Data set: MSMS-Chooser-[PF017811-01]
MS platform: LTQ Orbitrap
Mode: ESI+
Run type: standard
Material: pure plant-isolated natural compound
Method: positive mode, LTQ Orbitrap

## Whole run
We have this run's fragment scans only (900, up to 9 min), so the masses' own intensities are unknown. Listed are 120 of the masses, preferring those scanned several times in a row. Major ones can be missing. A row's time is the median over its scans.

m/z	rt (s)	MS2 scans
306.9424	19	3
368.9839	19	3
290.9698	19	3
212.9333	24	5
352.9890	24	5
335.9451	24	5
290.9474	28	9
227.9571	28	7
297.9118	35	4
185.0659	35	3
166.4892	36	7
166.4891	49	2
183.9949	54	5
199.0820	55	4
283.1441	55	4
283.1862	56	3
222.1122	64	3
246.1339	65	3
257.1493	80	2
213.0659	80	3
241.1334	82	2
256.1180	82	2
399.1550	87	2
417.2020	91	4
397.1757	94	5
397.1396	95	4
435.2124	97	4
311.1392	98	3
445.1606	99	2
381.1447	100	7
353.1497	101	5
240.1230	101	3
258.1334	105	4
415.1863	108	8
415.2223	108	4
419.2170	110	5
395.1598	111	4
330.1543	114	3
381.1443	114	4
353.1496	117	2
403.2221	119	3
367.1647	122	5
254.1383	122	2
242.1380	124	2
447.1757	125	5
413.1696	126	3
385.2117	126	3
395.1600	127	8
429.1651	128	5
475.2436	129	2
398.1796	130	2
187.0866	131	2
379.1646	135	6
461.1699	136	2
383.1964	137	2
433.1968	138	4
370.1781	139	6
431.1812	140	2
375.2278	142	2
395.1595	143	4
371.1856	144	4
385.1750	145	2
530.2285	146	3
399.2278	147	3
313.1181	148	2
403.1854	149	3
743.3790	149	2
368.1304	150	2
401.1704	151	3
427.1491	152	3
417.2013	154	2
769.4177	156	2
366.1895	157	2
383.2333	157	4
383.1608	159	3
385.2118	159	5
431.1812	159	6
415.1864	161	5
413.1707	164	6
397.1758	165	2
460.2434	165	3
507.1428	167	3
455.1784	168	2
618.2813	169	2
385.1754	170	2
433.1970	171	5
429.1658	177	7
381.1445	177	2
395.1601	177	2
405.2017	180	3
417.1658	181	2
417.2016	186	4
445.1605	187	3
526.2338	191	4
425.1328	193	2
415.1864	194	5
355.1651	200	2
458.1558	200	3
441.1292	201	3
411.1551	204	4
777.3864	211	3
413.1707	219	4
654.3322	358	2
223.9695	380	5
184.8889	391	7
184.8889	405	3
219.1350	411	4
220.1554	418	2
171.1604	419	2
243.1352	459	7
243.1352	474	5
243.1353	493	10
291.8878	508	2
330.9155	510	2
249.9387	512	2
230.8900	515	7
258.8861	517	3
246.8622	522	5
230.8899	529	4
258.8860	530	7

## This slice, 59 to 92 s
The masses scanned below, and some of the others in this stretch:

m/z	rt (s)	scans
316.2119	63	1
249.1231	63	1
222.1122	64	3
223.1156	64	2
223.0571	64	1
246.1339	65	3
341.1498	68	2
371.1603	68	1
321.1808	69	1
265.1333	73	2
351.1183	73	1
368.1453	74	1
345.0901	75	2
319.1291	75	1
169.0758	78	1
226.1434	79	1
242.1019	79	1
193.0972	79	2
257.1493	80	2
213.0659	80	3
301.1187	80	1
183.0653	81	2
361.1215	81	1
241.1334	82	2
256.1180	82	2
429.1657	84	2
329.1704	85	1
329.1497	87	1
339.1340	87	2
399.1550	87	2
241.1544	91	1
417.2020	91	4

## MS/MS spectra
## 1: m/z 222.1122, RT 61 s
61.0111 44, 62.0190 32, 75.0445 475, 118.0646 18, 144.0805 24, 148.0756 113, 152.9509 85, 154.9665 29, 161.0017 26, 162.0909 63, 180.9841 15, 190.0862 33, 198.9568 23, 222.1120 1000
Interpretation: Precursor loses C2H4O2 to 162.0909. Best ion formula, uncertain: C12H16NO3+. Confidence 0.65.

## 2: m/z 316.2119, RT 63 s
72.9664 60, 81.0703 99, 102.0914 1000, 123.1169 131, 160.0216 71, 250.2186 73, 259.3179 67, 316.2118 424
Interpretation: Likely formula C16H29NO5 ([M+H]+, ion C16H30NO5+). Confidence 0.88.
Chance of each structure for C16H29NO5 [M+H]+:
COC(=O)CCC(=O)OCCN1C(C)(C)CC(O)CC1(C)C (11%)
CC1(C)CC(OC(=O)CCCC(=O)O)CC(C)(C)N1CCO (in silico) (3%)
COC(=O)CCC(=O)OC1CC(C)(C)N(CCO)C(C)(C)C1 (in silico) (3%)
none of these (83%)

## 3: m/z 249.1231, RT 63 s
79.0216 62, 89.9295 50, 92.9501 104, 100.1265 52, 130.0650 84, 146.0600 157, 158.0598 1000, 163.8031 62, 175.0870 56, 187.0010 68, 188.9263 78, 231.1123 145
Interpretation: Composition C13H17N2O3+; not identified further. Confidence 0.99.

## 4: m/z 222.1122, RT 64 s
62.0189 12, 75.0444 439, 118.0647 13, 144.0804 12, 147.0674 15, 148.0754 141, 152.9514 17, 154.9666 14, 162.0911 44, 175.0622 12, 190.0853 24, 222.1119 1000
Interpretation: Best ion formula, uncertain: C12H16NO3+. Confidence 0.65.

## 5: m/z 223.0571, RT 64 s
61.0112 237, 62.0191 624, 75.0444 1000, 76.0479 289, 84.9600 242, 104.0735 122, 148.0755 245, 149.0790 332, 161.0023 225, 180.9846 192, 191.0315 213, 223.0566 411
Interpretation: Precursor loses CH4O to 191.0315. Low-mass fragments fit 75.0444 C3H7O2+. No confident formula. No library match.

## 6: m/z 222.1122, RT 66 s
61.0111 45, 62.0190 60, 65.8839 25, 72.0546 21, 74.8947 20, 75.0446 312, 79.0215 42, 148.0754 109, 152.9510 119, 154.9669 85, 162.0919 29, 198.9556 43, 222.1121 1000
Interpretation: Best ion formula, uncertain: C12H16NO3+. Confidence 0.65.

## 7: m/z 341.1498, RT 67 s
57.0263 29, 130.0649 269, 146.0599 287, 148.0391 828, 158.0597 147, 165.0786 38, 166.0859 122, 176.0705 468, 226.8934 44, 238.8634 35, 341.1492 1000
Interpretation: Composition C19H21N2O4+; not identified further. Confidence 1.00.

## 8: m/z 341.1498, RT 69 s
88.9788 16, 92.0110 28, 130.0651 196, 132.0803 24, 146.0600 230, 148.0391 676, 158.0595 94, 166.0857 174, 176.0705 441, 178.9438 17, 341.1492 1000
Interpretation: Composition C19H21N2O4+; not identified further. Confidence 1.00.

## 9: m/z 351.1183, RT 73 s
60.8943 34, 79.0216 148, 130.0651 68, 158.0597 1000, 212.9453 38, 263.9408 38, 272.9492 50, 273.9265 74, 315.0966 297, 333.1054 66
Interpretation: Precursor loses 2 H2O to 315.0966. Low-mass fragments fit 130.0651 C9H8N+. Ranked ion formulas (unconfirmed): C16H19N2O7+, score 0.71. Top candidate: [M+H]+ of C16H18N2O7. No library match.

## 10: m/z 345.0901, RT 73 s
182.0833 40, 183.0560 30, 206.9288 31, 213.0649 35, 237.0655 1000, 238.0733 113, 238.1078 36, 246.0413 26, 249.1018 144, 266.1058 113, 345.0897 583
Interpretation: Best ion formula, uncertain: C17H17N2O4S+. Confidence 0.53.

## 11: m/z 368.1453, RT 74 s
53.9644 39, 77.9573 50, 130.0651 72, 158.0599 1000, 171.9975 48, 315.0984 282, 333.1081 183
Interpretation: Precursor loses H2O + NH3 to 333.1081. Low-mass fragments fit 130.0651 C9H8N+. Ranked ion formulas (unconfirmed): C16H22N3O7+, score 0.54. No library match.

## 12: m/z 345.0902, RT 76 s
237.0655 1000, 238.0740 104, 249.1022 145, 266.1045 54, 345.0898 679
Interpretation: Best ion formula, uncertain: C17H17N2O4S+. Confidence 0.53.

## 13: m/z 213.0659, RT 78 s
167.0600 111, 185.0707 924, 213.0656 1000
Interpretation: Precursor loses CO to 185.0707, CH2O2 to 167.0600. Likely formula C12H8N2O2 ([M+H]+, ion C12H9N2O2+). Confidence 0.76.
Chance of each structure for C12H8N2O2 [M+H]+:
9H-pyrido[3,4-b]indole-3-carboxylic acid, O=C(O)c1cc2c(cn1)[nH]c1ccccc12 (26%)
9H-beta-carboline-3-carboxylic acid, O=C(O)c1cc2c3ccccc3nc-2c[nH]1 (5%)
none of these (69%)

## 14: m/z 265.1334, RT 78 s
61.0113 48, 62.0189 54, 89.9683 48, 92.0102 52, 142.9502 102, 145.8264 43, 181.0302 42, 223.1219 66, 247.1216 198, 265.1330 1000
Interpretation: Precursor loses H2O to 247.1216, C2H2O to 223.1219. Best ion formula, uncertain: C17H17N2O+.

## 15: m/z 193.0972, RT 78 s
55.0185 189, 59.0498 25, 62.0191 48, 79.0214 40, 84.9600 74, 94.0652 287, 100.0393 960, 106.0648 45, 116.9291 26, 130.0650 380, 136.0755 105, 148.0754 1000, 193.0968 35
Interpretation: Composition C10H13N2O2+; not identified further. Confidence 0.99.
Chance of each structure for C10H12N2O2 [M+H]+:
N-[3-(2-aminophenyl)-3-oxopropyl]formamide, Nc1ccccc1C(=O)CCNC=O (27%)
N'-phenylbutanediamide, NC(=O)CCC(=O)Nc1ccccc1 (7%)
none of these (66%)

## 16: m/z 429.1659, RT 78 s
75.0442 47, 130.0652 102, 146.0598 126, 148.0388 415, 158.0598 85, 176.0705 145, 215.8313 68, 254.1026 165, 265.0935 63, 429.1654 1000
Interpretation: Composition C22H25N2O7+; not identified further. Confidence 0.96.

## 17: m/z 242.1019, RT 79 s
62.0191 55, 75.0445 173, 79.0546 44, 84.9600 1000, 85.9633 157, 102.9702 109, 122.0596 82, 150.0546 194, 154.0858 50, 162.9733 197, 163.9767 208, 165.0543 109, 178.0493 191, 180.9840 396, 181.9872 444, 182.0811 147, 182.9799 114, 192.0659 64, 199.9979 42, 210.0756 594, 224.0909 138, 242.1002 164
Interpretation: Precursor loses H2O to 224.0909, CH4O to 210.0756, C2H4O2 to 182.0811. Low-mass fragments fit 75.0445 C3H7O2+. No confident formula. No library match.

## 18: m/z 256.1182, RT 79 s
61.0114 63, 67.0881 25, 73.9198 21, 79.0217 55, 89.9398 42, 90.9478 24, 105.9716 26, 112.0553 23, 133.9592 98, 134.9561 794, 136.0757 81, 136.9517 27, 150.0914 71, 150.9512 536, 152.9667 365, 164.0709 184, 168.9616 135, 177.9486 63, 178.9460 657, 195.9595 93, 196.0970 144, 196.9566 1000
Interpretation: Precursor loses C2H4O2 to 196.0970. Low-mass fragments fit 150.0914 C9H12NO+, 136.0757 C8H10NO+. No confident formula. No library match.

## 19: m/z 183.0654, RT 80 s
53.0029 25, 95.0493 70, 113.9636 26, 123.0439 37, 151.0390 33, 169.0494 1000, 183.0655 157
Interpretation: Likely formula C9H10O4 ([M+H]+, ion C9H11O4+). Confidence 0.92.
Chance of each structure for C9H10O4 [M+H]+:
methyl 2-ethyl-4-oxopyran-3-carboxylate, CCc1occc(=O)c1C(=O)OC (4%)
methyl 2,3-dihydroxy-4-methylbenzoate, COC(=O)c1ccc(C)c(O)c1O (3%)
COC(=O)c1c(C)cc(C)oc1=O (in silico) (3%)
none of these (90%)

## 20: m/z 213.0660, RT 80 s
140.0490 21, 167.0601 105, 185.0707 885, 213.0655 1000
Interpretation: Likely formula C12H8N2O2 ([M+H]+, ion C12H9N2O2+). Confidence 0.99.
Chance of each structure for C12H8N2O2 [M+H]+:
9H-pyrido[3,4-b]indole-3-carboxylic acid, O=C(O)c1cc2c(cn1)[nH]c1ccccc12 (24%)
1,6-Phenazinediol, O=c1cccc2[nH]c3c(O)cccc3nc1-2 (5%)
none of these (71%)

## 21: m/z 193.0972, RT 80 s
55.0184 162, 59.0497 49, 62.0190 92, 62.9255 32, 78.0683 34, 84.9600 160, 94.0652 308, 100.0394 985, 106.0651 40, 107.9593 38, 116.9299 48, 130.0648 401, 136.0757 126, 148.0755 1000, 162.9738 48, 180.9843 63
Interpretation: Composition C10H13N2O2+; not identified further. Confidence 0.99.
Chance of each structure for C10H12N2O2 [M+H]+:
N-[3-(2-aminophenyl)-3-oxopropyl]formamide, Nc1ccccc1C(=O)CCNC=O (27%)
N'-phenylbutanediamide, NC(=O)CCC(=O)Nc1ccccc1 (7%)
none of these (66%)

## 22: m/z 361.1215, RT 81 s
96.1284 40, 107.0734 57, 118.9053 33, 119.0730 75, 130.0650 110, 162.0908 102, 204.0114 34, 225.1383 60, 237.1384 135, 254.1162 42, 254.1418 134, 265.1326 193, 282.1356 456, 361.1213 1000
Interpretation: Low-mass fragments fit 130.0650 C9H8N+. Ranked ion formulas (unconfirmed): C18H21N2O4S+, score 0.77. Top candidate: [M+H]+ of C18H20N2O4S. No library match.

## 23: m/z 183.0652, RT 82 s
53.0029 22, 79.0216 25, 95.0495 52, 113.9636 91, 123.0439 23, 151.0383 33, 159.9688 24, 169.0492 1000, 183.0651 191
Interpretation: Likely formula C9H10O4 ([M+H]+, ion C9H11O4+). Confidence 0.91.
Chance of each structure for C9H10O4 [M+H]+:
methyl 2-ethyl-4-oxopyran-3-carboxylate, CCc1occc(=O)c1C(=O)OC (4%)
methyl 2,3-dihydroxy-4-methylbenzoate, COC(=O)c1ccc(C)c(O)c1O (3%)
COC(=O)c1c(C)cc(C)oc1=O (in silico) (3%)
none of these (90%)

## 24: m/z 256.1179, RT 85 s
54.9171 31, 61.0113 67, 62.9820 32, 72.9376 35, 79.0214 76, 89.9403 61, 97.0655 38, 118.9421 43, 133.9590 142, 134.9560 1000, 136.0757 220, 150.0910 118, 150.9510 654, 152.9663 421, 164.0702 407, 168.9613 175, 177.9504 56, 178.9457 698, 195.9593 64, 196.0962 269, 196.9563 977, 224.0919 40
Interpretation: Precursor loses C2H4O2 to 196.0962. Low-mass fragments fit 136.0757 C8H10NO+. No confident formula. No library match.

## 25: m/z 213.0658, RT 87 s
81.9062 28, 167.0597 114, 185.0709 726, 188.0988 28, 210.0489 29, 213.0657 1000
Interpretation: Precursor loses CO to 185.0709, CH2O2 to 167.0597. Likely formula C12H8N2O2 ([M+H]+, ion C12H9N2O2+). Confidence 0.88.
Chance of each structure for C12H8N2O2 [M+H]+:
9H-pyrido[3,4-b]indole-3-carboxylic acid, O=C(O)c1cc2c(cn1)[nH]c1ccccc12 (34%)
2,8-Dihydroxyphenazine, Oc1ccc2nc3ccc(O)cc3nc2c1 (6%)
9H-beta-carboline-3-carboxylic acid, O=C(O)c1cc2c3ccccc3nc-2c[nH]1 (4%)
none of these (56%)

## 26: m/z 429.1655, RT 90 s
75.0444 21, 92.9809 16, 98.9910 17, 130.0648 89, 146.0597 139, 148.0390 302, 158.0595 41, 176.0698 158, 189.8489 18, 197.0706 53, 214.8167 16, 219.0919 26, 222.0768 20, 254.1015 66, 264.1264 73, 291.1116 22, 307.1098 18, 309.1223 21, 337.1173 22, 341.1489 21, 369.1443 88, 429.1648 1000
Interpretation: Composition C22H25N2O7+; not identified further. Confidence 0.96.

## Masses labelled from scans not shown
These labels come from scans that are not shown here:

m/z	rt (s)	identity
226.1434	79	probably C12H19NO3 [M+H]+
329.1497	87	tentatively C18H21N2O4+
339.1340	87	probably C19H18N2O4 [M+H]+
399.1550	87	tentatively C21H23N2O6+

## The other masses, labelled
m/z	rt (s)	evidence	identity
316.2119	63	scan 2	probably C16H29NO5 [M+H]+
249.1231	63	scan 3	C13H17N2O3+
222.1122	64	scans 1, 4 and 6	tentatively C12H16NO3+
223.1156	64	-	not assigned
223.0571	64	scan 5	not assigned
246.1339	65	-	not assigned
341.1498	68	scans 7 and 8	C19H21N2O4+
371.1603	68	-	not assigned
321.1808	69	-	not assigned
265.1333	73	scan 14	tentatively C17H17N2O+
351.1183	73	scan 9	not assigned
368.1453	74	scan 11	not assigned
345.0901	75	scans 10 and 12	tentatively C17H17N2O4S+
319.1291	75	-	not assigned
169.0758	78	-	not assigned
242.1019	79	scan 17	not assigned
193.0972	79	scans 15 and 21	C10H13N2O2+
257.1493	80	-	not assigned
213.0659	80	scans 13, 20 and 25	probably C12H8N2O2 [M+H]+
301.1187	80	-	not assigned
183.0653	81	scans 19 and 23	probably C9H10O4 [M+H]+
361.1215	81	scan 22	not assigned
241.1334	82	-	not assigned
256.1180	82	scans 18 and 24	not assigned
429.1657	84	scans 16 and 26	C22H25N2O7+
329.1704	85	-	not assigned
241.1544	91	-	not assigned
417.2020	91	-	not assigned